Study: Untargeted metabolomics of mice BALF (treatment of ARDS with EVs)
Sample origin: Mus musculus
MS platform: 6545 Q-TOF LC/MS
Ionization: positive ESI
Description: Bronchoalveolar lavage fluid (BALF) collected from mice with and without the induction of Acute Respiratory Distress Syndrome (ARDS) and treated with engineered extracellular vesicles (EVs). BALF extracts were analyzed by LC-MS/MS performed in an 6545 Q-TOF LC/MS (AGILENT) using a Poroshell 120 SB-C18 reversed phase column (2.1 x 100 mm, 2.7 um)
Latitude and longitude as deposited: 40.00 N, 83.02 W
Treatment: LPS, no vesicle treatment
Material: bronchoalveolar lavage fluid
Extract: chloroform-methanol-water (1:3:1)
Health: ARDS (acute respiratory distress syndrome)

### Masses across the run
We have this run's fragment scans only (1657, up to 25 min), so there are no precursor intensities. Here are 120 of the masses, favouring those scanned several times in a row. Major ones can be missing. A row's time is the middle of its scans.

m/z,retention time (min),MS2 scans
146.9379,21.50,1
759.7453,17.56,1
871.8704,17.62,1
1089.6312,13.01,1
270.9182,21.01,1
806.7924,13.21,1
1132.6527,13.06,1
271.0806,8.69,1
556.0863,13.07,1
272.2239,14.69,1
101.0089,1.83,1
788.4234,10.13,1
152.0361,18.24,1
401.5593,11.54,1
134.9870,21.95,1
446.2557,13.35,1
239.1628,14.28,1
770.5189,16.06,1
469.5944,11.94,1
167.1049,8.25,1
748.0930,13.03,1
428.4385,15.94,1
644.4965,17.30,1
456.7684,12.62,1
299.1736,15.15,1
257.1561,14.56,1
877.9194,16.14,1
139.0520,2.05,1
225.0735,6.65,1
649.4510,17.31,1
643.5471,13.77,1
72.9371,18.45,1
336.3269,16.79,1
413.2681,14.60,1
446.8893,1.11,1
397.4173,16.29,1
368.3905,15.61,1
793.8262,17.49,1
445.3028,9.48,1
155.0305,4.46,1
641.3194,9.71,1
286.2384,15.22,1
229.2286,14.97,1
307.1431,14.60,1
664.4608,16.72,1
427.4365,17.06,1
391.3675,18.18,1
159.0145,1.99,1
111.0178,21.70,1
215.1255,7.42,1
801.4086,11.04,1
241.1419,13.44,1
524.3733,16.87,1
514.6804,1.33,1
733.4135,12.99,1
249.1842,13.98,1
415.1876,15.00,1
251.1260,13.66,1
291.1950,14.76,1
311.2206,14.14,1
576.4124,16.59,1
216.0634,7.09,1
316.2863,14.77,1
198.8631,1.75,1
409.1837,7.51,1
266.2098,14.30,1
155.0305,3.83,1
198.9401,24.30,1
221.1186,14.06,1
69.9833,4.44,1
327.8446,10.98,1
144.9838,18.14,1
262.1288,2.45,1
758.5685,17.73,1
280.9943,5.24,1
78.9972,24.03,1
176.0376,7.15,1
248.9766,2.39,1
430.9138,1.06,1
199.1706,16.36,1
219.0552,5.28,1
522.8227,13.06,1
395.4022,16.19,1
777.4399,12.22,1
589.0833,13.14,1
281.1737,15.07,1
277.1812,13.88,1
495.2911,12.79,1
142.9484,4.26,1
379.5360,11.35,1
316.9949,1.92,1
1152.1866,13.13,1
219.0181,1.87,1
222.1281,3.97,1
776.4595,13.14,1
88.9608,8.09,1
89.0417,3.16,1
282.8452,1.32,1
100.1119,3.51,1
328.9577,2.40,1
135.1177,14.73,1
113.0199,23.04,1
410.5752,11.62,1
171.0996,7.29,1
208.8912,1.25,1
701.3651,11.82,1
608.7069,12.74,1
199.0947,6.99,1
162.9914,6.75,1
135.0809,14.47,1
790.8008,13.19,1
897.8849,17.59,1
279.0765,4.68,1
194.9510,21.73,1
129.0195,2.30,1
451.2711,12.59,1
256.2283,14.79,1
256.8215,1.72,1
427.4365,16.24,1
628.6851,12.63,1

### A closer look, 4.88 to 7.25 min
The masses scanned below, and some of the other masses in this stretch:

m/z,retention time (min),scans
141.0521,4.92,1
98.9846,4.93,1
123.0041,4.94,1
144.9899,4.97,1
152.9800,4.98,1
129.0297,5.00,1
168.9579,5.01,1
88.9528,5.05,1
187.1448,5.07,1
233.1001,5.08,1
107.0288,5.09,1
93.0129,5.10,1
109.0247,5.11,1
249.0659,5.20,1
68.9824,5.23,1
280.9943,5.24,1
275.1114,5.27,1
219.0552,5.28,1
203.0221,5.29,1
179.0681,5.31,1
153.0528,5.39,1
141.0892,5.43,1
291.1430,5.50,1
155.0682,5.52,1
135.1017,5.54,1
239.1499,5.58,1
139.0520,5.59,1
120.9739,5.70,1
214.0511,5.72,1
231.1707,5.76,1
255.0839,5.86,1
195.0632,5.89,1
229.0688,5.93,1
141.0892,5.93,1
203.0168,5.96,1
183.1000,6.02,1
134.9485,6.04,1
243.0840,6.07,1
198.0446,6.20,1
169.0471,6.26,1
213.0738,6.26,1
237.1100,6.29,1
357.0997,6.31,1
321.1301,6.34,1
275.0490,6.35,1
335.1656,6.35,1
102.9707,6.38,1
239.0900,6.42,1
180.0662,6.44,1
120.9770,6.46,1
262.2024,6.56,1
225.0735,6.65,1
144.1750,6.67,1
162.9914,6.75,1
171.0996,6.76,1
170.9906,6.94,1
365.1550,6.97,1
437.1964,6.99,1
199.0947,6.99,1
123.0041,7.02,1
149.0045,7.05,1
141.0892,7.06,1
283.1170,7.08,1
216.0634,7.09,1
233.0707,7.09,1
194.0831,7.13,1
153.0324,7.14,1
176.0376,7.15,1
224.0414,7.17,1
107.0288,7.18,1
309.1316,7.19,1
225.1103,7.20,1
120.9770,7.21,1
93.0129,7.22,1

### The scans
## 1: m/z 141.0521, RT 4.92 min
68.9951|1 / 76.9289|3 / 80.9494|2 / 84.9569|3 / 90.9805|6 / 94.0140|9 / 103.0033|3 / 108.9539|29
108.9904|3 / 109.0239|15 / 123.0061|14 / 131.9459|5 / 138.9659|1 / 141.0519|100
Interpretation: Tentative composition C5H10NaO3+.

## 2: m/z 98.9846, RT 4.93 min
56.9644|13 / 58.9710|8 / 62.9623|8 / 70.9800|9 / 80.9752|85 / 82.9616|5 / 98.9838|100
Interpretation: Likely inorganic or metal-containing ion. (p = 0.80)

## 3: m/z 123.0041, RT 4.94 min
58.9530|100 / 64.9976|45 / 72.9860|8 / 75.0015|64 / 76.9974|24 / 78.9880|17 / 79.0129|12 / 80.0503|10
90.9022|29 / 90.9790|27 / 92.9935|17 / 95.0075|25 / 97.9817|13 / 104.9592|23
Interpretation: Mass differences fit CH2O to 92.9935, CO2 to 79.0129, CH2O2 to 76.9974, CH4S to 75.0015. No confident formula. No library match.

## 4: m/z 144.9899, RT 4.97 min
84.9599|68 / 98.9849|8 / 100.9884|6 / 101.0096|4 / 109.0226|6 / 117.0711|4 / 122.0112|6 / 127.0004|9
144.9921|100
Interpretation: Likely inorganic or metal-containing ion. (p = 0.80)

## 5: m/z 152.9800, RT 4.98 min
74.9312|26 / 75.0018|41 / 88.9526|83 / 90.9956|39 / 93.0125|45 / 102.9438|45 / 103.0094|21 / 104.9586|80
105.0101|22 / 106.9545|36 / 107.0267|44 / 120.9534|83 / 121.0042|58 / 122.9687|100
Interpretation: Likely inorganic or metal-containing ion. (p = 0.80)

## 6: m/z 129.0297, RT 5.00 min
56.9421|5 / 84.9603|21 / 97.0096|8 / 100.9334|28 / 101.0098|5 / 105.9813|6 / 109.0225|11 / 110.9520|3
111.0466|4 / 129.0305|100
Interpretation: Likely inorganic or metal-containing ion. (p = 0.80)

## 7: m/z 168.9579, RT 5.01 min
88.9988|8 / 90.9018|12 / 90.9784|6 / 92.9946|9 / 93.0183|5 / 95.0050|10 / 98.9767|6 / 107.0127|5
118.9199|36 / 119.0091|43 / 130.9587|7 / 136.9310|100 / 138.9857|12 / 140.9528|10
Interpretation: Likely inorganic or metal-containing ion. (p = 0.80)

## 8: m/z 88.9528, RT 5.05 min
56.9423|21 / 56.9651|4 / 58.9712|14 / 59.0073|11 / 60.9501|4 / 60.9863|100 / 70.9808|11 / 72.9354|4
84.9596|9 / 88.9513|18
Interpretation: Likely inorganic or metal-containing ion. (p = 0.80)

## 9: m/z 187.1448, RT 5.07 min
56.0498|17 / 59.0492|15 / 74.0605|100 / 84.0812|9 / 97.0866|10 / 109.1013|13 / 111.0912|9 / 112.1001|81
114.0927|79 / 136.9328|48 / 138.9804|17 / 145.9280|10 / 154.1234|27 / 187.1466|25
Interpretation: Likely formula C9H18N2O2 ([M+H]+, ion C9H19N2O2+). (p = 0.86).
Peak assignments: 56.0498 = C3H6N+ (C6H13NO2 lost) | 59.0492 = C3H7O+ (C6H12N2O lost) | 74.0605 = C3H8NO+ (C6H11NO lost) | 84.0812 = C5H10N+ (C4H9NO2 lost) | 109.1013 = C8H13+ (CH6N2O2 lost) | 111.0912 = C6H11N2+ (C3H8O2 lost) | 114.0927 = C6H12NO+ (C3H7NO lost)
Chance of each structure for C9H18N2O2 [M+H]+: CC1(C)CC(=NO)CC(C)(C)N1O, p=0.25 | 5-ethyl-3-hydroxy-2,2,4,4-tetramethyl-1-oxidoimidazol-1-ium, CCC1=[N+]([O-])C(C)(C)N(O)C1(C)C, p=0.11 | 3-hydroxy-2,2,4,4,6-pentamethyl-1-oxido-5H-pyrimidin-1-ium, CC1=[N+]([O-])C(C)(C)N(O)C(C)(C)C1, p=0.07 | CC1=[N+]([O-])C(C)C(C)N(O)C1(C)C, p=0.05 | other, p=0.52

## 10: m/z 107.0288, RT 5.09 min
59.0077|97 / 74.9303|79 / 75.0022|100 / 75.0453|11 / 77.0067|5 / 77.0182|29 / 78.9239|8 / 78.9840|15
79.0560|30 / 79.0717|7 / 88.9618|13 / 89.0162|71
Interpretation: Mass differences fit CH2O to 77.0182, CH4O to 75.0022. No confident formula. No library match.

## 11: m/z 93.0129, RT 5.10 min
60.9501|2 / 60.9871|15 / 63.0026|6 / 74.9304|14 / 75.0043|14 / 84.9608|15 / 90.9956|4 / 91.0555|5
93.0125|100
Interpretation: Likely inorganic or metal-containing ion. (p = 0.80)

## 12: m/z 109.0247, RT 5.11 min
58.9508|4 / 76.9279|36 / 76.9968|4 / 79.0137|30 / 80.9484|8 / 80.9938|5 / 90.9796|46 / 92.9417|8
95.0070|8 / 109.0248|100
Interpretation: Mass differences fit C2H4 to 80.9938, CH2O to 79.0137. No confident formula. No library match.

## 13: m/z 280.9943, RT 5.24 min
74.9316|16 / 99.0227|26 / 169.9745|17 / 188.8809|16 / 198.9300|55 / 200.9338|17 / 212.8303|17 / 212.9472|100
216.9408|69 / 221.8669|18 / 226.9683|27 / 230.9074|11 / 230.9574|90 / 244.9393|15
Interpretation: Likely inorganic or metal-containing ion. A better scan would help confirm this. (p = 0.62)

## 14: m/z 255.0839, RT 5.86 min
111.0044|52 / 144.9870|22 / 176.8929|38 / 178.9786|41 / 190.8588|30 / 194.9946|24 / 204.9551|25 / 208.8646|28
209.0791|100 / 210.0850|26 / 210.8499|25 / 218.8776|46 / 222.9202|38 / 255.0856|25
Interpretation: No confident formula. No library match.

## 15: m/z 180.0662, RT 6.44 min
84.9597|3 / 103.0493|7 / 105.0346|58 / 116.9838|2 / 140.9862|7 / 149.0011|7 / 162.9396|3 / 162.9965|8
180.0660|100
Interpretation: Ion formula C9H10NO3+; adduct and structure open. (p = 0.92).
Peak assignments: 105.0346 = C7H5O+ (C2H5NO2 lost) | 180.0660 = precursor

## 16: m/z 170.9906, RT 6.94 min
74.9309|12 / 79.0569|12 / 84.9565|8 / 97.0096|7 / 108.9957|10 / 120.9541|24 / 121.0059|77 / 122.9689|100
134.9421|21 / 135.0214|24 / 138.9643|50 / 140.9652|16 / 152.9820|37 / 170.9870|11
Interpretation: Likely inorganic or metal-containing ion. (p = 0.80)

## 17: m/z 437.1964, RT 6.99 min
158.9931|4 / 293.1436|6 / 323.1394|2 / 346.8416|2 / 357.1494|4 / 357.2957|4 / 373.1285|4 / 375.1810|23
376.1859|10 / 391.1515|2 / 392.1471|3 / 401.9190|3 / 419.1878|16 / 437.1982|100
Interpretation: Candidate ion formulas, none certain: C22H30KN4O3+ 0.77; C18H33N2O8S+ 0.11. If right, neutral C22H30N4O3, [M+K]+. Assuming C22H30KN4O3+: fragments: 419.1878 C22H28KN4O2+, 391.1515 C20H24KN4O2+, 373.1285 C21H22KN2O2+, 357.1494 C20H22KN4+, 293.1436 C17H22KN2+. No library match.

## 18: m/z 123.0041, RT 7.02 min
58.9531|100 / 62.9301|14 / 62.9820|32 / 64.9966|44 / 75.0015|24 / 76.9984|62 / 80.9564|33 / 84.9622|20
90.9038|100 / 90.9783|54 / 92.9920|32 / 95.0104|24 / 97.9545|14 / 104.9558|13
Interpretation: Mass differences fit CH2O to 92.9920, CH4O to 90.9783, C3H6 to 80.9564, CH2O2 to 76.9984. No confident formula. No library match.

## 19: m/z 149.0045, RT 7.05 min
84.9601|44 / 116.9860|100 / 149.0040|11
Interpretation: Likely inorganic or metal-containing ion. (p = 0.80)

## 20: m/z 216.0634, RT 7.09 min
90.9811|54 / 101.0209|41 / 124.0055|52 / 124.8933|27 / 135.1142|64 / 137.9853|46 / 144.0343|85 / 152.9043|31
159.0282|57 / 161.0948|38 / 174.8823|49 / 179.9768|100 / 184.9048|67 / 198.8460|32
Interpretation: Ion formula C10H11NNaO3+; adduct and structure open. This ion alone may not settle the call. Much of the strong signal is not assigned to this ion.

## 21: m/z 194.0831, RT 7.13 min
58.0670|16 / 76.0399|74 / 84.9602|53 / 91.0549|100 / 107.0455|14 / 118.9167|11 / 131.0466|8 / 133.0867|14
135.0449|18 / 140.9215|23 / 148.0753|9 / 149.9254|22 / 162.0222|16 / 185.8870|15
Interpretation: Tentatively Phenylacetylglycine, O=C(O)CNC(=O)Cc1ccccc1 (C10H11NO3, [M+H]+). (p = 0.58).
Peak assignments: 76.0399 = C2H6NO2+ (C8H6O lost) | 91.0549 = C7H7+ (C3H5NO3 lost) | 135.0449 = C8H7O2+ (C2H5NO lost) | 148.0753 = C9H10NO+ (CH2O2 lost)
Chance of each structure for C10H11NO3 [M+H]+: Phenylacetylglycine, O=C(O)CNC(=O)Cc1ccccc1, p=0.58 | other, p=0.42

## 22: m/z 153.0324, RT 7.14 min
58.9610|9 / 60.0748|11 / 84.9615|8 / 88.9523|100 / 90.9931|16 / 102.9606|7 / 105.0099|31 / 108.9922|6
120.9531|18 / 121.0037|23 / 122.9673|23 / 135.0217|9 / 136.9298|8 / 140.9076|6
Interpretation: Tentative composition C4H10O4P+. Much of the strong signal is not assigned to this ion.

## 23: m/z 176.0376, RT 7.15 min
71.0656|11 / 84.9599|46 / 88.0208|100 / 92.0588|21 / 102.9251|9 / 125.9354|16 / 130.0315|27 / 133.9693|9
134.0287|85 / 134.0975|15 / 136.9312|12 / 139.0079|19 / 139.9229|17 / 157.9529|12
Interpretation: Tentatively CC(=O)N1CSCC1C(=O)O (C6H9NO3S, [M+H]+). Much of the strong signal is not assigned to this ion.

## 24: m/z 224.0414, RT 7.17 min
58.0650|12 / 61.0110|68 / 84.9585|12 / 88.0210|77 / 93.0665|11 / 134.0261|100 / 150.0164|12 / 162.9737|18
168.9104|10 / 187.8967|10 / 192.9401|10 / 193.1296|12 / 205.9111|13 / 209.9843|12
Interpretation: Tentative composition C7H14NO3S2+. A better scan would help confirm this. (p = 0.79).
Peak assignments: 58.0650 = C3H8N+ (C4H6O3S2 lost) | 61.0110 = C2H5S+ (C5H9NO3S lost) | 88.0210 = C3H6NS+ (C4H8O3S lost) | 134.0261 = C4H8NO2S+ (C3H6OS lost)

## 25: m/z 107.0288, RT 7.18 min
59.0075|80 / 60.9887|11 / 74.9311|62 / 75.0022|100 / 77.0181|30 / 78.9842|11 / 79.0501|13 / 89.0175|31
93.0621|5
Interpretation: Mass differences fit H2O to 89.0175, CH2O to 77.0181, CH4O to 75.0022. No confident formula. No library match.

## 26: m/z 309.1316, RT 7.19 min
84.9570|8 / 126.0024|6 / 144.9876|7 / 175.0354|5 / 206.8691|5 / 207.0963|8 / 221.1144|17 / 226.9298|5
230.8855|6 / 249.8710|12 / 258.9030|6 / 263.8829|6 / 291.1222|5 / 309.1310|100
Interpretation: Tentative composition C14H22NaO6+.

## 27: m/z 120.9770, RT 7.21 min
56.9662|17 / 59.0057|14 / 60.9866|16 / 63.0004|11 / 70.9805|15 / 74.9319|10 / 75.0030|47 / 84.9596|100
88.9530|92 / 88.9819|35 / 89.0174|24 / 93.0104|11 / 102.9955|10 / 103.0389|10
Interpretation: Likely inorganic or metal-containing ion. A better scan would help confirm this. (p = 0.77)

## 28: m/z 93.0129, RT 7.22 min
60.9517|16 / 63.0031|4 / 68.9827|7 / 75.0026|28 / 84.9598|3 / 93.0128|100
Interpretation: Likely inorganic or metal-containing ion. (p = 0.80)

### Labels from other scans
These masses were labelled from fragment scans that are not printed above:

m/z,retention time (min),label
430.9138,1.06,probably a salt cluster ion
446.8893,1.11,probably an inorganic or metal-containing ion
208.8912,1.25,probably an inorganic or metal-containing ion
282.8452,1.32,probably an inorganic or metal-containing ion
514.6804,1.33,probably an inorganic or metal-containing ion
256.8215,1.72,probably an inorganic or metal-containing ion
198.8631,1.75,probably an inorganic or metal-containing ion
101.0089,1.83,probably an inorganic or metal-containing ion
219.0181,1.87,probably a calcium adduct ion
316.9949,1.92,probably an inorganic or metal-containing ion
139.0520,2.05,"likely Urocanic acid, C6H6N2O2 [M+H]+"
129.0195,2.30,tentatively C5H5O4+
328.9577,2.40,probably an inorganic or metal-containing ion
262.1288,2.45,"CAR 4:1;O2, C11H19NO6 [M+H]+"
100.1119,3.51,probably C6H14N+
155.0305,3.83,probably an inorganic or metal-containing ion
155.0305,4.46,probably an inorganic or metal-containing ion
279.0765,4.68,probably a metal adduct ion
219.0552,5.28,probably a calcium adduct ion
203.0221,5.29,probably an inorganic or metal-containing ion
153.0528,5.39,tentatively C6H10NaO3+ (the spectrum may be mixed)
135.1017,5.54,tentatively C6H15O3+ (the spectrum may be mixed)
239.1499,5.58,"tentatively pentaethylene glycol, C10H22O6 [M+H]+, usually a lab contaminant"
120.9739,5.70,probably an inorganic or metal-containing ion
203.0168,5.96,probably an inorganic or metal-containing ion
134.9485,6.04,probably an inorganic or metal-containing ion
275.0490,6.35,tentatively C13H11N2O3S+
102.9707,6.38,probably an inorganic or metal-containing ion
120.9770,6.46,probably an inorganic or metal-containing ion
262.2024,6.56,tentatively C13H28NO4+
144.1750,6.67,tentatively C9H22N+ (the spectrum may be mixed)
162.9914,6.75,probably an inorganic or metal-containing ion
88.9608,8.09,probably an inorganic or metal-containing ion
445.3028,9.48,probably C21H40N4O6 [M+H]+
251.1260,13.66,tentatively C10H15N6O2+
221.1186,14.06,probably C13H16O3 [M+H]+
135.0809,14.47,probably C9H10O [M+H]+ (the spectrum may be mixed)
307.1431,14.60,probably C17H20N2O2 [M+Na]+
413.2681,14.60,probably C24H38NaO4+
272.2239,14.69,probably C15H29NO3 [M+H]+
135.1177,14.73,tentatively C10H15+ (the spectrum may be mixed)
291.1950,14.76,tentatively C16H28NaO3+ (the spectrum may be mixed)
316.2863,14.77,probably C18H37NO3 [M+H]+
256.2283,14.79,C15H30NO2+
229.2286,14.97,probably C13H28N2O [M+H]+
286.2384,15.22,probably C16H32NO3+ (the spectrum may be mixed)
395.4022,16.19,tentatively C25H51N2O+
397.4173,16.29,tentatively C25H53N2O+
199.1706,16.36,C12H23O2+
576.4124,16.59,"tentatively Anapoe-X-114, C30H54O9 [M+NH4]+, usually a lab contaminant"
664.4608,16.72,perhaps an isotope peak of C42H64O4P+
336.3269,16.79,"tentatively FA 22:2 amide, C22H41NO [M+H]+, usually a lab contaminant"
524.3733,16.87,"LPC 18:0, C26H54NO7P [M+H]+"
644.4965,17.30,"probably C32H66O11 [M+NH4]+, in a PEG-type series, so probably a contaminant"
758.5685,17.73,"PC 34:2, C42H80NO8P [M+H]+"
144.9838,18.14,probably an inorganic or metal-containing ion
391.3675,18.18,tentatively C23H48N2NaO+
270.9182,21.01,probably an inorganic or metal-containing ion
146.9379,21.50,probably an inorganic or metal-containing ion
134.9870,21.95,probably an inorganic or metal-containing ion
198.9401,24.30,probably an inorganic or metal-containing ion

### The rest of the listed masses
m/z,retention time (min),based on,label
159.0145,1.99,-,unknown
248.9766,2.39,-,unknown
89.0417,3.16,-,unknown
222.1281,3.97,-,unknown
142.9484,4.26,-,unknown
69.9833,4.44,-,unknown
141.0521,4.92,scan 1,tentatively C5H10NaO3+
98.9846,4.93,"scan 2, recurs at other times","probably an inorganic or metal-containing ion (perhaps background, or a peak's tail)"
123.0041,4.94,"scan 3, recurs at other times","unknown (perhaps background, or a peak's tail)"
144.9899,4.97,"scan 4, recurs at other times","probably an inorganic or metal-containing ion (perhaps background, or a peak's tail)"
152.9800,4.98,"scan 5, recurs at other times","probably an inorganic or metal-containing ion (perhaps background, or a peak's tail)"
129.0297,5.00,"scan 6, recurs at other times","probably an inorganic or metal-containing ion (perhaps background, or a peak's tail)"
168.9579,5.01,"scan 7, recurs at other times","probably an inorganic or metal-containing ion (perhaps background, or a peak's tail)"
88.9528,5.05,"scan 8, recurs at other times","probably an inorganic or metal-containing ion (perhaps background, or a peak's tail)"
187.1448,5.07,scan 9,probably C9H18N2O2 [M+H]+
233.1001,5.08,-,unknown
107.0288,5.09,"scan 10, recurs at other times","unknown (perhaps background, or a peak's tail)"
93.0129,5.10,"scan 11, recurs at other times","probably an inorganic or metal-containing ion (perhaps background, or a peak's tail)"
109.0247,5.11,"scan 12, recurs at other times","unknown (perhaps background, or a peak's tail)"
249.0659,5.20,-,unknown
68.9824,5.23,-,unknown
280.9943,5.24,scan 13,probably an inorganic or metal-containing ion
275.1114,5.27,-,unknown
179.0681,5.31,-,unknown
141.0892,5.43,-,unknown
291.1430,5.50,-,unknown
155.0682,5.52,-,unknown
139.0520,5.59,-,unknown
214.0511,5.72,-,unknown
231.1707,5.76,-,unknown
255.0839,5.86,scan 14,unknown
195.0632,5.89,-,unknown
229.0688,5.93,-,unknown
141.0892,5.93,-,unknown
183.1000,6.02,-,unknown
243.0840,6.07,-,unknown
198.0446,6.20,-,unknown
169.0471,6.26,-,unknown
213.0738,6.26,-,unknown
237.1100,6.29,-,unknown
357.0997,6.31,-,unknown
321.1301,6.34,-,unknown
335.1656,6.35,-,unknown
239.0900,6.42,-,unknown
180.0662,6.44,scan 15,C9H10NO3+
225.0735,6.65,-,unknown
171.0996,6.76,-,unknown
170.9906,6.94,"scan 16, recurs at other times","probably an inorganic or metal-containing ion (perhaps background, or a peak's tail)"
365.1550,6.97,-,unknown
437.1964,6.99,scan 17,unknown
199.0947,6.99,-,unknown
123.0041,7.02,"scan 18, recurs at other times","unknown (perhaps background, or a peak's tail)"
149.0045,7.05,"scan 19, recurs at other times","probably an inorganic or metal-containing ion (perhaps background, or a peak's tail)"
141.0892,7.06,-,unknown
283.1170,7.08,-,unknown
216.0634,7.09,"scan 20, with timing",probably [M+Na]+ of the molecule that gives 194.0831 (tentatively Phenylacetylglycine)
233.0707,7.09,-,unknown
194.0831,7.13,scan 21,"tentatively Phenylacetylglycine, C10H11NO3 [M+H]+"
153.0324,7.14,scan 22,tentatively C4H10O4P+ (the spectrum may be mixed)
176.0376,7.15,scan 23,"tentatively CC(=O)N1CSCC1C(=O)O, C6H9NO3S [M+H]+ (the spectrum may be mixed)"
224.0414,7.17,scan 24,tentatively C7H14NO3S2+
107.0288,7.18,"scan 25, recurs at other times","unknown (perhaps background, or a peak's tail)"
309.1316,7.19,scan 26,tentatively C14H22NaO6+
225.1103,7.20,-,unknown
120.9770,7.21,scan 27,probably an inorganic or metal-containing ion
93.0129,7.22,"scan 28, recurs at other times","probably an inorganic or metal-containing ion (perhaps background, or a peak's tail)"
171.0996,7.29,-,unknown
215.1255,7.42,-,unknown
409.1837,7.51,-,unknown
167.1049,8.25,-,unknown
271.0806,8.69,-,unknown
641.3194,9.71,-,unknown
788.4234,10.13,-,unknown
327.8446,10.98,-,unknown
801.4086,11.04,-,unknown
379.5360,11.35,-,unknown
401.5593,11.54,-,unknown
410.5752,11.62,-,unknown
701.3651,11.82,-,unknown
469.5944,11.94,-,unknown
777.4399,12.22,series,"probably an ethoxylated polymer, one of a series 44.026 Da apart in neutral mass"
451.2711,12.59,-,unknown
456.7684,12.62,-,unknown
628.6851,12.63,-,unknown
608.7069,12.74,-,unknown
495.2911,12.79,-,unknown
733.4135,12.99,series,"probably an ethoxylated polymer, one of a series 44.026 Da apart in neutral mass"
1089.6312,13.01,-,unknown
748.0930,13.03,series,"probably an ethoxylated polymer, one of a series 44.026 Da apart in neutral mass"
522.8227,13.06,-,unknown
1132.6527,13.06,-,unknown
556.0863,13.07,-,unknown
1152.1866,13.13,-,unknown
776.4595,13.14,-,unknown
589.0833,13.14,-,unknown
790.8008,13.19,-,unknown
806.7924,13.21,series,"probably an ethoxylated polymer, one of a series 44.026 Da apart in neutral mass"
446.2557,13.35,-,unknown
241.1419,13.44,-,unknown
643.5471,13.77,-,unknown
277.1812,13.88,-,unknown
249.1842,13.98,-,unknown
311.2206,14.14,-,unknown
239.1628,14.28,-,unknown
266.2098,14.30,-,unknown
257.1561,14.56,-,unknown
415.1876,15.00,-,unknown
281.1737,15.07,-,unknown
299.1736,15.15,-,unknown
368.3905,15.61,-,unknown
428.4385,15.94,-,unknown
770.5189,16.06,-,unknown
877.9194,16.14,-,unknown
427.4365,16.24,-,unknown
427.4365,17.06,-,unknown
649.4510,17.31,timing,"probably [M+Na]+ of the molecule that gives 644.4965 (C32H66O11), in a PEG-type series, so probably a contaminant"
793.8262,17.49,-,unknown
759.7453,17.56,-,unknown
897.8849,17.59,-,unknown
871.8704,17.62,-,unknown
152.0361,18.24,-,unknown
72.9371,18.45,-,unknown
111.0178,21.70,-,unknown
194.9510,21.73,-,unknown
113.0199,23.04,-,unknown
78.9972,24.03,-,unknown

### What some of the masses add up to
- At 7.13 min, 2 masses probably come from one molecule, tentatively Phenylacetylglycine (C10H11NO3): 194.0831 [M+H]+ and 216.0634 [M+Na]+.
- At 17.30 min, 2 masses probably come from one molecule, C32H66O11, in a PEG-type series, so probably a contaminant: 644.4965 [M+NH4]+ and 649.4510 [M+Na]+.